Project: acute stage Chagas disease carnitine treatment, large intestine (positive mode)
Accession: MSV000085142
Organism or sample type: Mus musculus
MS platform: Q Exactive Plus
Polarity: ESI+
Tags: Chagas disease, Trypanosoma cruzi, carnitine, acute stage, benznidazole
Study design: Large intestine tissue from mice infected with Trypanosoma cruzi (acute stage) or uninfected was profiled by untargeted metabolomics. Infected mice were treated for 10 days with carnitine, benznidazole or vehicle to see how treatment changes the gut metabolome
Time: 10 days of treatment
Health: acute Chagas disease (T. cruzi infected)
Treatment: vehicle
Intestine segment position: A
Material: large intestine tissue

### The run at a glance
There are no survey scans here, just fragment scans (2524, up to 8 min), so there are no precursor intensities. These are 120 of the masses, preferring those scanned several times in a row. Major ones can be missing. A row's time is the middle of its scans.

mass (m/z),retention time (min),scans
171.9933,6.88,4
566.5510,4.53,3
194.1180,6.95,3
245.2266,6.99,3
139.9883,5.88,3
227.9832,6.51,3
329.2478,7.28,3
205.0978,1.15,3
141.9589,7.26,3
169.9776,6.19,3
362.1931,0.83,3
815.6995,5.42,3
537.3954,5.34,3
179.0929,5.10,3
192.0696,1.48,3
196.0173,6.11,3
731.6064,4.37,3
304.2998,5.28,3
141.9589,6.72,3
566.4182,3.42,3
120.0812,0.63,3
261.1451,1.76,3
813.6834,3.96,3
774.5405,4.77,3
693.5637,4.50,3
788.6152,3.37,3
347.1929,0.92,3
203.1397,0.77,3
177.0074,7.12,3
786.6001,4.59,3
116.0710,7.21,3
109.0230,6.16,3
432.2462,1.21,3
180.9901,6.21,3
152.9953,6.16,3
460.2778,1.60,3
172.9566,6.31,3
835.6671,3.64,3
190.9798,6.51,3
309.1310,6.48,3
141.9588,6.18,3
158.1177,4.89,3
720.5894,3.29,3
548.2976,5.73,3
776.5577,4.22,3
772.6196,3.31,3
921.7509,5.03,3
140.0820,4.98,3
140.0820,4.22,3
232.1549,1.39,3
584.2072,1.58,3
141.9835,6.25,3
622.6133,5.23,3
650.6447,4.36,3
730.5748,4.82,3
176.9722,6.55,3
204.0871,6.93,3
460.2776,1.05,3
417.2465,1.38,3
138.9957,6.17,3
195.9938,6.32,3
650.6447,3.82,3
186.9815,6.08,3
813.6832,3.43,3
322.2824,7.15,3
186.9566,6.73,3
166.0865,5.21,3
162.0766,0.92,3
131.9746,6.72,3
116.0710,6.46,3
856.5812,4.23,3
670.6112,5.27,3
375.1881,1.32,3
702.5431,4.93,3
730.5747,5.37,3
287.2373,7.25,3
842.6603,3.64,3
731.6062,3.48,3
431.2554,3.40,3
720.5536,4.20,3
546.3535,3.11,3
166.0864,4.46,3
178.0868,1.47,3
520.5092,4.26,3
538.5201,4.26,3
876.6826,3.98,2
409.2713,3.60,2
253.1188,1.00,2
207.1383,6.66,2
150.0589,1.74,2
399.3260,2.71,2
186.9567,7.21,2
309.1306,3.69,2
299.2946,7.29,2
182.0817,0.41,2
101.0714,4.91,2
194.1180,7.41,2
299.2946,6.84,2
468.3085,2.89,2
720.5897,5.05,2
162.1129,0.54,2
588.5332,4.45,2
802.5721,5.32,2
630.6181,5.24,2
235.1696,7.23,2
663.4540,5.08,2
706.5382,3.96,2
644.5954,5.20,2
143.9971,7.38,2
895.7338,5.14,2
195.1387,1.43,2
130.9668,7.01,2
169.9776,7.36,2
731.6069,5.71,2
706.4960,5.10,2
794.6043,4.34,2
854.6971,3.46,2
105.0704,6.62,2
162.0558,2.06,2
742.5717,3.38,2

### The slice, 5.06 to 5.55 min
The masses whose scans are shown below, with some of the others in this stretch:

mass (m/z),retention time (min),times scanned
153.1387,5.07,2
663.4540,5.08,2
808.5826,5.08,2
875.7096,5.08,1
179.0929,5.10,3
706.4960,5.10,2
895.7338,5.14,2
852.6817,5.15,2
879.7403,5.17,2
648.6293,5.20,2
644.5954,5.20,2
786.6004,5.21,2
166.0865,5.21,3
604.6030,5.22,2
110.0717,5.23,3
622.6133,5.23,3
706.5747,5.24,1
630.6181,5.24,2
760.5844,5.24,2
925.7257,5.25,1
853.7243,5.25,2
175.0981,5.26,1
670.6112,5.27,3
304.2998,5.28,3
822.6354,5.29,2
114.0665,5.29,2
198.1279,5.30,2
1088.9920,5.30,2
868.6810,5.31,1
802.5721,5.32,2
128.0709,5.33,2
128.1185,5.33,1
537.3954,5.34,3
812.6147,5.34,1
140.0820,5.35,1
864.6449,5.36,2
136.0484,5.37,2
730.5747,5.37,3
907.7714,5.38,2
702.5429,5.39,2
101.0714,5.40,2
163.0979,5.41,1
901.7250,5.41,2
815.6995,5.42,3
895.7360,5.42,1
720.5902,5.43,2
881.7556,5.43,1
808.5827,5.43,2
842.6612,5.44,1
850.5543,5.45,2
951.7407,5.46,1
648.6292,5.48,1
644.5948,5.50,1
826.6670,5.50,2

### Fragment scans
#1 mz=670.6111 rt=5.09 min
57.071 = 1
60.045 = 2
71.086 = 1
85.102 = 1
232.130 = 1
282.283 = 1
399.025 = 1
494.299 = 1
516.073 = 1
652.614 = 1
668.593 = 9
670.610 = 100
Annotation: Ion formula C42H81NNaO3+; adduct and structure open. This ion alone may not settle the call.

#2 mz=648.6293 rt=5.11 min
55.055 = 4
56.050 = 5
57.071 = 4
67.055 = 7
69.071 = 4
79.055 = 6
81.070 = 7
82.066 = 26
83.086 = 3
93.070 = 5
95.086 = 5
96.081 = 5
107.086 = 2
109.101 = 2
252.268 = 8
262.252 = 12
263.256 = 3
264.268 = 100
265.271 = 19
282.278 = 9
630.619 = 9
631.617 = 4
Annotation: [M+H]+ of Cer 18:1;O2/24:1, C42H81NO3 (rule-based lipid annotation).
Fragment ions:
- 56.050 C3H6N+
- 67.055 C5H7+
- 69.071 C5H9+
- 79.055 C6H7+
- 81.070 C6H9+
- 82.066 C5H8N+
- 93.070 C7H9+
- 95.086 C7H11+
- 96.081 C6H10N+
- 252.268 C17H34N+
- 262.252 C18H32N+
- 264.268 C18H34N+
- 282.278 C18H36NO+
- 630.619 C42H80NO2+ (loss of H2O)

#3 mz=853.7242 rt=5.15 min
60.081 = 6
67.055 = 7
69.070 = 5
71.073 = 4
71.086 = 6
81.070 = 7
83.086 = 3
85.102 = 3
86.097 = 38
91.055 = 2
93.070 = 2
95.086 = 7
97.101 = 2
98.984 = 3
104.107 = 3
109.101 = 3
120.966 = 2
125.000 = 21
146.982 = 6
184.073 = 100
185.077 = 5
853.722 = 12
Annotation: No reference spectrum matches. No confident formula. Low-mass fragments fit 95.086 C7H11+, 86.097 C5H12N+, 81.070 C6H9+, 71.086 C5H11+, 67.055 C5H7+, 60.081 C3H10N+.

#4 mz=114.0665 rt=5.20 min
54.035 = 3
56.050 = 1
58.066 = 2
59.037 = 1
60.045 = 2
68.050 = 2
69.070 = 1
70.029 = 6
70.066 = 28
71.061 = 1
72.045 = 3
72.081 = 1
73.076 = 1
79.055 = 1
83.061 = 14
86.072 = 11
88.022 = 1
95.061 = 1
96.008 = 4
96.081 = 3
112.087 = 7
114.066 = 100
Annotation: Ion formula C4H8N3O+; adduct and structure open.

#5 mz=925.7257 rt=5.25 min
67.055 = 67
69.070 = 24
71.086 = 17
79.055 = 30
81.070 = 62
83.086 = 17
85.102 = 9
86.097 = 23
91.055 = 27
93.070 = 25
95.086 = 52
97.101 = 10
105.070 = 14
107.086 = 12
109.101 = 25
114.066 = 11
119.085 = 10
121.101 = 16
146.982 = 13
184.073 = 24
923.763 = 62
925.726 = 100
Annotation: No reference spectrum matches. No confident formula. Low-mass fragments fit 121.101 C9H13+, 119.085 C9H11+, 114.066 C4H8N3O+, 109.101 C8H13+, 107.086 C8H11+, 105.070 C8H9+, 97.101 C7H13+, 95.086 C7H11+, 93.070 C7H9+, 91.055 C7H7+, 86.097 C5H12N+, 85.102 C6H13+, 83.086 C6H11+, 81.070 C6H9+, 79.055 C6H7+, 71.086 C5H11+, 69.070 C5H9+, 67.055 C5H7+.

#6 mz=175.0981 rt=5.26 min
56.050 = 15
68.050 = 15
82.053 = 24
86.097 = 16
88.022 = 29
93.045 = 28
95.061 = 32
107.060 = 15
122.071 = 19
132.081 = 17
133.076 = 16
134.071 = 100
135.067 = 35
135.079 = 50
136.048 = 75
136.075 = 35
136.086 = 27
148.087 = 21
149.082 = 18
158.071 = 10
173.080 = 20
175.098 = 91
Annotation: Ion formula C9H11N4+; adduct and structure open.
Fragment ions:
- 56.050 C3H6N+
- 68.050 C4H6N+
- 93.045 C5H5N2+ (loss of C4H6N2)
- 95.061 C5H7N2+ (loss of C4H4N2)
- 107.060 C6H7N2+ (loss of C3H4N2)
- 122.071 C6H8N3+ (loss of C3H3N)
- 133.076 C8H9N2+ (loss of CH2N2)
- 134.071 C7H8N3+ (loss of C2H3N)
- 135.067 C6H7N4+ (loss of C3H4)
- 135.079 C7H9N3+•
- 136.075 C6H8N4+•
- 136.086 C7H10N3+ (loss of C2HN)
- 148.087 C8H10N3+ (loss of HCN)
- 149.082 C7H9N4+ (loss of C2H2)
- 158.071 C9H8N3+ (loss of NH3)
- 175.098 C9H11N4+ (precursor)

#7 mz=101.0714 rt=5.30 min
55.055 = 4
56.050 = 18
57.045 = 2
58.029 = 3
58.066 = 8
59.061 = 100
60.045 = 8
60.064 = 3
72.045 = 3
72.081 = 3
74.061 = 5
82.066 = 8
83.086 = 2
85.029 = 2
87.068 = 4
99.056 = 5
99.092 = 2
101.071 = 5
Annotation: Likely formula C4H8N2O ([M+H]+, ion C4H9N2O+).
Fragment ions:
- 56.050 C3H6N+ (loss of CH3NO)
- 58.066 C3H8N+ (loss of HNCO)
- 59.061 C2H7N2+ (loss of C2H2O)
- 60.045 C2H6NO+ (loss of C2H3N)
- 74.061 C3H8NO+ (loss of HCN)
- 101.071 C4H9N2O+ (precursor)

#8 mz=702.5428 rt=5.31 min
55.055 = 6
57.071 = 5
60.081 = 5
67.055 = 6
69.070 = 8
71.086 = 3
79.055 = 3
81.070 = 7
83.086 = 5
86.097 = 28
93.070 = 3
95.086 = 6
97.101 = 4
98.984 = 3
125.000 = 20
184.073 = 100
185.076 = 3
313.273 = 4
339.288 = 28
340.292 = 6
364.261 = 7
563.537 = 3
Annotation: Ion formula C39H77NO7P+; adduct and structure open. Likely class: Glycerophospholipids.
Fragment ions:
- 55.055 C4H7+
- 57.071 C4H9+
- 60.081 C3H10N+
- 67.055 C5H7+
- 69.070 C5H9+
- 81.070 C6H9+
- 83.086 C6H11+
- 86.097 C5H12N+
- 95.086 C7H11+
- 125.000 C2H6O4P+
- 184.073 C5H15NO4P+
- 339.288 C21H39O3+
- 364.261 C18H39NO4P+

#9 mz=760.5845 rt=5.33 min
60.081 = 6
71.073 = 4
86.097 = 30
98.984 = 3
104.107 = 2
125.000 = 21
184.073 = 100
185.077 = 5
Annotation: PC 34:1, C42H82NO8P, [M+H]+; phosphatidylcholine by its class-specific fragments.
Fragment ions:
- 60.081 C3H10N+
- 86.097 C5H12N+
- 125.000 C2H6O4P+
- 184.073 C5H15NO4P+

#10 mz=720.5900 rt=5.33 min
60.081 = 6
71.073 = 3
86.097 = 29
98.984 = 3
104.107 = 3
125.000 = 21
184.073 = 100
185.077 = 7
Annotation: Lipid: PC O-32:0 (C40H82NO7P, [M+H]+).
Fragment ions:
- 60.081 C3H10N+
- 86.097 C5H12N+
- 125.000 C2H6O4P+
- 184.073 C5H15NO4P+

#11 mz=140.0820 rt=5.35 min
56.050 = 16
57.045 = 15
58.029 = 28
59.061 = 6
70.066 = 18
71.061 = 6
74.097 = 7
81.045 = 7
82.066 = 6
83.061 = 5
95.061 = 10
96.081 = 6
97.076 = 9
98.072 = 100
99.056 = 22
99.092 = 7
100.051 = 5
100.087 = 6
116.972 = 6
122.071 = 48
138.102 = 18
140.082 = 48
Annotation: Likely formula C6H9N3O ([M+H]+, ion C6H10N3O+).
Fragment ions:
- 56.050 C3H6N+ (loss of C3H4N2O)
- 57.045 C2H5N2+ (loss of C4H5NO)
- 58.029 C2H4NO+ (loss of C4H6N2)
- 59.061 C2H7N2+ (loss of C4H3NO)
- 70.066 C4H8N+ (loss of C2H2N2O)
- 71.061 C3H7N2+ (loss of C3H3NO)
- 81.045 C4H5N2+ (loss of C2H5NO)
- 82.066 C5H8N+ (loss of CH2N2O)
- 83.061 C4H7N2+ (loss of C2H3NO)
- 95.061 C5H7N2+ (loss of CH3NO)
- 97.076 C5H9N2+ (loss of HNCO)
- 98.072 C4H8N3+ (loss of C2H2O)
- 99.056 C4H7N2O+ (loss of C2H3N)
- 100.051 C3H6N3O+ (loss of C3H4)
- 122.071 C6H8N3+ (loss of H2O)
- 140.082 C6H10N3O+ (precursor)

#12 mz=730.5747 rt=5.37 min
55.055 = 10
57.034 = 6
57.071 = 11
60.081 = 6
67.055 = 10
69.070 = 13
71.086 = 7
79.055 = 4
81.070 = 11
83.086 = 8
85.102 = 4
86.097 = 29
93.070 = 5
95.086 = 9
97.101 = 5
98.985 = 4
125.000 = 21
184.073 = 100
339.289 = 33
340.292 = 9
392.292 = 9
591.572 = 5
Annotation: Ion formula C41H81NO7P+; adduct and structure open. Likely class: Glycerophospholipids.
Fragment ions:
- 55.055 C4H7+
- 57.034 C3H5O+
- 57.071 C4H9+
- 60.081 C3H10N+
- 67.055 C5H7+
- 69.070 C5H9+
- 71.086 C5H11+
- 79.055 C6H7+
- 81.070 C6H9+
- 83.086 C6H11+
- 85.102 C6H13+
- 86.097 C5H12N+
- 93.070 C7H9+
- 95.086 C7H11+
- 97.101 C7H13+
- 98.985 H4O4P+
- 125.000 C2H6O4P+
- 184.073 C5H15NO4P+
- 339.289 C21H39O3+
- 392.292 C20H43NO4P+
- 591.572 C39H75O3+

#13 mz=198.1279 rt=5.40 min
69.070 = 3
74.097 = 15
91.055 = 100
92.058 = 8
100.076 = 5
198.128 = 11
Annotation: Ion formula C14H16N+; adduct and structure open. Likely class: Benzene and substituted derivatives.
Fragment ions:
- 91.055 C7H7+
- 198.128 C14H16N+ (precursor)

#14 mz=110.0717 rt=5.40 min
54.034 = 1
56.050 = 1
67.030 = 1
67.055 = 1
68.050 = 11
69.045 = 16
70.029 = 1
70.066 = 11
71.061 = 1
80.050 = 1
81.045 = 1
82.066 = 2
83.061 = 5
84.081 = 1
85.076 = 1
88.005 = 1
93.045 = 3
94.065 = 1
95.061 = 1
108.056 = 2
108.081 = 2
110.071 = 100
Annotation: Ion formula C5H8N3+; adduct and structure open.
Fragment ions:
- 56.050 C3H6N+ (loss of C2H2N2)
- 67.030 C3H3N2+ (loss of C2H5N)
- 68.050 C4H6N+ (loss of CH2N2)
- 69.045 C3H5N2+ (loss of C2H3N)
- 70.066 C4H8N+ (loss of CN2)
- 71.061 C3H7N2+ (loss of C2HN)
- 81.045 C4H5N2+ (loss of CH3N)
- 83.061 C4H7N2+ (loss of HCN)
- 93.045 C5H5N2+ (loss of NH3)
- 110.071 C5H8N3+ (precursor)

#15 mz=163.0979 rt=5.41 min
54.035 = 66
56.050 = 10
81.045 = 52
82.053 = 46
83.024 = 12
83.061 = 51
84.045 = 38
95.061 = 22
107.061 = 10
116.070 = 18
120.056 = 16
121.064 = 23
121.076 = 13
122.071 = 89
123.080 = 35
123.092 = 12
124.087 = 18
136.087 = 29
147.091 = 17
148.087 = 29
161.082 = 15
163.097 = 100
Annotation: Ion formula C8H11N4+; adduct and structure open.
Fragment ions:
- 54.035 C3H4N+
- 56.050 C3H6N+
- 81.045 C4H5N2+ (loss of C4H6N2)
- 83.061 C4H7N2+ (loss of C4H4N2)
- 95.061 C5H7N2+ (loss of C3H4N2)
- 107.061 C6H7N2+ (loss of C2H4N2)
- 120.056 C6H6N3+ (loss of C2H5N)
- 121.064 C6H7N3+•
- 121.076 C7H9N2+ (loss of CH2N2)
- 122.071 C6H8N3+ (loss of C2H3N)
- 123.080 C6H9N3+•
- 123.092 C7H11N2+ (loss of CN2)
- 124.087 C6H10N3+ (loss of C2HN)
- 136.087 C7H10N3+ (loss of HCN)
- 163.097 C8H11N4+ (precursor)

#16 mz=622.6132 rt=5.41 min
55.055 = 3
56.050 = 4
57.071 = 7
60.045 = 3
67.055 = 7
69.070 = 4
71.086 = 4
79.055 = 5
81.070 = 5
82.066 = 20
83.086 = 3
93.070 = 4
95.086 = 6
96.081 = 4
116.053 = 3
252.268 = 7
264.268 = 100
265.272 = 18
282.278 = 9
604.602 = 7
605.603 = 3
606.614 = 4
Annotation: Fragments are those of a ceramide. Mass fits Cer 18:1;O2/22:0, C40H79NO3, as [M+H]+.
Fragment ions:
- 56.050 C3H6N+
- 57.071 C4H9+
- 67.055 C5H7+
- 79.055 C6H7+
- 81.070 C6H9+
- 82.066 C5H8N+
- 95.086 C7H11+
- 252.268 C17H34N+
- 264.268 C18H34N+
- 282.278 C18H36NO+
- 604.602 C40H78NO2+ (loss of H2O)

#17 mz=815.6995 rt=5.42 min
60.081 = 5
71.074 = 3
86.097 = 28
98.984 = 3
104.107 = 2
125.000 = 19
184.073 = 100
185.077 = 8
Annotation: Fragments are those of a sphingomyelin. Mass fits SM 42:1;O2, C47H95N2O6P, as [M+H]+.
Fragment ions:
- 60.081 C3H10N+
- 86.097 C5H12N+
- 125.000 C2H6O4P+
- 184.073 C5H15NO4P+

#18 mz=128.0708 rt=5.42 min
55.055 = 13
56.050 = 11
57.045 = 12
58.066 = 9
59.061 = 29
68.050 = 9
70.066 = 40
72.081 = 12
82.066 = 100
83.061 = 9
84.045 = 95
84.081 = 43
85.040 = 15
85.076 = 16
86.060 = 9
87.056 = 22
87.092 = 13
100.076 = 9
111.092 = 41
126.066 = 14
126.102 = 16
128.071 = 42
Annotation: Ion formula C6H10NO2+; adduct and structure open.
Fragment ions:
- 55.055 C4H7+ (loss of C2H3NO2)
- 56.050 C3H6N+ (loss of C3H4O2)
- 58.066 C3H8N+ (loss of C3H2O2)
- 68.050 C4H6N+ (loss of C2H4O2)
- 70.066 C4H8N+ (loss of C2H2O2)
- 72.081 C4H10N+ (loss of C2O2)
- 82.066 C5H8N+ (loss of CH2O2)
- 84.045 C4H6NO+ (loss of C2H4O)
- 84.081 C5H10N+ (loss of CO2)
- 86.060 C4H8NO+ (loss of C2H2O)
- 100.076 C5H10NO+ (loss of CO)
- 128.071 C6H10NO2+ (precursor)

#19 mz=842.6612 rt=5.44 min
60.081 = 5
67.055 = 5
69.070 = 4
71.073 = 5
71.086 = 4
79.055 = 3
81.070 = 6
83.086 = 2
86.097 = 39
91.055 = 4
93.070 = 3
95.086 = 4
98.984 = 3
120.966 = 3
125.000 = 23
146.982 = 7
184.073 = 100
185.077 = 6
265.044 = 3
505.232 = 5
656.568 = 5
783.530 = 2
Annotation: Likely formula C48H92NO8P ([M+H]+, ion C48H93NO8P+). Likely class: Glycerophospholipids.
Fragment ions:
- 60.081 C3H10N+
- 67.055 C5H7+
- 69.070 C5H9+
- 71.086 C5H11+
- 81.070 C6H9+
- 86.097 C5H12N+
- 95.086 C7H11+
- 125.000 C2H6O4P+
- 184.073 C5H15NO4P+

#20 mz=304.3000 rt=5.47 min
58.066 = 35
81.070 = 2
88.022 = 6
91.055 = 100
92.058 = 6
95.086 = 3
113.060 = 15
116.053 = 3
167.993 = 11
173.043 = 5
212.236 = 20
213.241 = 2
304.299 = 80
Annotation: [M]+ of C21H38N: Benzododecinium, CCCCCCCCCCCC[N+](C)(C)Cc1ccccc1, or an isomer much like it. Likely class: Benzene and substituted derivatives.
Fragment ions:
- 58.066 C3H8N+
- 91.055 C7H7+
- 212.236 C14H30N+ (loss of C7H8)
- 304.299 C21H38N+ (precursor)

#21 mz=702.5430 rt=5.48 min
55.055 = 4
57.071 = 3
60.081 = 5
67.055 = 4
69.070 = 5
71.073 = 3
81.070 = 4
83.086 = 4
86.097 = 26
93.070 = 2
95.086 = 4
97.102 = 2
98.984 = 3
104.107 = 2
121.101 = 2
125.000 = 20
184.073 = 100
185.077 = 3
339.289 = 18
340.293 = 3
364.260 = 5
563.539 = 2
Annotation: Ion formula C39H77NO7P+; adduct and structure open. Likely class: Glycerophospholipids.
Fragment ions:
- 55.055 C4H7+
- 60.081 C3H10N+
- 69.070 C5H9+
- 81.070 C6H9+
- 83.086 C6H11+
- 86.097 C5H12N+
- 95.086 C7H11+
- 125.000 C2H6O4P+
- 184.073 C5H15NO4P+
- 339.289 C21H39O3+
- 364.260 C18H39NO4P+

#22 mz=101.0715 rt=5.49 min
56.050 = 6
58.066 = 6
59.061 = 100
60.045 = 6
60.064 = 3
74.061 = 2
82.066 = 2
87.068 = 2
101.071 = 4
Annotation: Likely formula C4H8N2O ([M+H]+, ion C4H9N2O+). Likely class: Carboxylic acids and derivatives.
Fragment ions:
- 56.050 C3H6N+ (loss of CH3NO)
- 58.066 C3H8N+ (loss of HNCO)
- 59.061 C2H7N2+ (loss of C2H2O)
- 60.045 C2H6NO+ (loss of C2H3N)
- 101.071 C4H9N2O+ (precursor)
Possible structures for C4H8N2O [M+H]+ (probability):
- CC(=O)N(C)C=N (in silico): 0.20
- something else: 0.80

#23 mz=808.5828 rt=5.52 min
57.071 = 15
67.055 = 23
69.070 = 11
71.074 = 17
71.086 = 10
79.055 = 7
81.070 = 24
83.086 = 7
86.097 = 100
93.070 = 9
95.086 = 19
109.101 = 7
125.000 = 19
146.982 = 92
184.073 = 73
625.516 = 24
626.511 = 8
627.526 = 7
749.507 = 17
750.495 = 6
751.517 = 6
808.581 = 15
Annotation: Best ion formula, uncertain: C44H84NNaO8P+.
Fragment ions:
- 57.071 C4H9+
- 67.055 C5H7+
- 69.070 C5H9+
- 71.086 C5H11+
- 79.055 C6H7+
- 81.070 C6H9+
- 83.086 C6H11+
- 86.097 C5H12N+
- 93.070 C7H9+
- 95.086 C7H11+
- 109.101 C8H13+
- 146.982 C2H5NaO4P+
- 749.507 C41H75NaO8P+ (loss of C3H9N)
- 808.581 C44H84NNaO8P+ (precursor)

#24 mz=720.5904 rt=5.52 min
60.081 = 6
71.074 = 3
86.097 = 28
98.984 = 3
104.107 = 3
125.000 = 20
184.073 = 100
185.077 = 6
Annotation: ether phosphatidylcholine; PC O-32:0; C40H82NO7P; [M+H]+.
Fragment ions:
- 60.081 C3H10N+
- 86.097 C5H12N+
- 125.000 C2H6O4P+
- 184.073 C5H15NO4P+

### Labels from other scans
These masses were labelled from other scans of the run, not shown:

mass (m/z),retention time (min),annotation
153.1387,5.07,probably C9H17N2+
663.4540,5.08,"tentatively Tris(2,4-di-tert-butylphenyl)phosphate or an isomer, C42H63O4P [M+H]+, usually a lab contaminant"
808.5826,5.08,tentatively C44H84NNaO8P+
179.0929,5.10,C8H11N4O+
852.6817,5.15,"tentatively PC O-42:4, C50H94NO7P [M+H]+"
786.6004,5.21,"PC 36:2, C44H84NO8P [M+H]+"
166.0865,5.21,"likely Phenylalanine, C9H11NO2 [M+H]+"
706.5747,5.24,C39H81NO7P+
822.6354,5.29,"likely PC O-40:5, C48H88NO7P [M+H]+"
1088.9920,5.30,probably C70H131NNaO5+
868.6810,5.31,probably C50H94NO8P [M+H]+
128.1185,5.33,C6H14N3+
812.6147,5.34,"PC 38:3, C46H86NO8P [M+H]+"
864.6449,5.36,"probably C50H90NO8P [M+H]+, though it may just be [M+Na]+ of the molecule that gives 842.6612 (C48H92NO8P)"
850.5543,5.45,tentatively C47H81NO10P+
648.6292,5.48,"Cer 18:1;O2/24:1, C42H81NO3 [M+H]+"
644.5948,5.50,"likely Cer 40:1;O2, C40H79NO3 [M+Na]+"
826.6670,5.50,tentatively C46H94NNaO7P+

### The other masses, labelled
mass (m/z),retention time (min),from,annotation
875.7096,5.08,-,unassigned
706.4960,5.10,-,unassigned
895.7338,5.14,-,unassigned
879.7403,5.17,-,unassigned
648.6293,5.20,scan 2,"Cer 18:1;O2/24:1, C42H81NO3 [M+H]+"
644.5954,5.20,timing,probably [M+Na]+ of the molecule that gives 622.6133 (Cer 18:1;O2/22:0)
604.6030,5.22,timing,probably [M+H-H2O]+ of the molecule that gives 622.6133 (Cer 18:1;O2/22:0)
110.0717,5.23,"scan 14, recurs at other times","C5H8N3+ (perhaps background, or a peak's tail)"
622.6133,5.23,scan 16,"Cer 18:1;O2/22:0, C40H79NO3 [M+H]+"
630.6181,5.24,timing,probably [M+H-H2O]+ of the molecule that gives 648.6293 (Cer 18:1;O2/24:1)
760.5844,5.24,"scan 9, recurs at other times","PC 34:1, C42H82NO8P [M+H]+ (perhaps background, or a peak's tail)"
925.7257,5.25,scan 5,unassigned
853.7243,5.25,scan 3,unassigned
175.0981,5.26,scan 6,C9H11N4+
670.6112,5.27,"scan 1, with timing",probably [M+Na]+ of the molecule that gives 648.6293 (Cer 18:1;O2/24:1)
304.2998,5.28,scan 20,"Benzododecinium or an isomer, C21H38N [M]+, usually a lab contaminant"
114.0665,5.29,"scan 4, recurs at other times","probably C4H8N3O+ (perhaps background, or a peak's tail)"
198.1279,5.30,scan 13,C14H16N+
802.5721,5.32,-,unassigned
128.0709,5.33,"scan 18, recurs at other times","C6H10NO2+ (perhaps background, or a peak's tail)"
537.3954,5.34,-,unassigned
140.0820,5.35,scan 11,probably C6H9N3O [M+H]+
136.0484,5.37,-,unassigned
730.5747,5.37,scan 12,C41H81NO7P+
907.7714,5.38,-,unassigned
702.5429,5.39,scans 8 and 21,C39H77NO7P+
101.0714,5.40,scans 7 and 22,probably C4H8N2O [M+H]+
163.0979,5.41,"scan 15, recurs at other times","C8H11N4+ (perhaps background, or a peak's tail)"
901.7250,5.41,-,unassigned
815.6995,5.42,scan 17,"SM 42:1;O2, C47H95N2O6P [M+H]+"
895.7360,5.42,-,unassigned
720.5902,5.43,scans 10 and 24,"PC O-32:0, C40H82NO7P [M+H]+"
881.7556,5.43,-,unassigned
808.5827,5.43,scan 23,tentatively C44H84NNaO8P+
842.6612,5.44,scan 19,probably C48H92NO8P [M+H]+
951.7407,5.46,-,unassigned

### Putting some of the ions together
- At 5.20 min, 3 masses probably come from one molecule, Cer 18:1;O2/24:1 (C42H81NO3): 648.6293 [M+H]+, 670.6112 [M+Na]+ and 630.6181 [M+H-H2O]+.
- At 5.23 min, 3 masses probably come from one molecule, Cer 18:1;O2/22:0 (C40H79NO3): 622.6133 [M+H]+, 644.5954 [M+Na]+ and 604.6030 [M+H-H2O]+.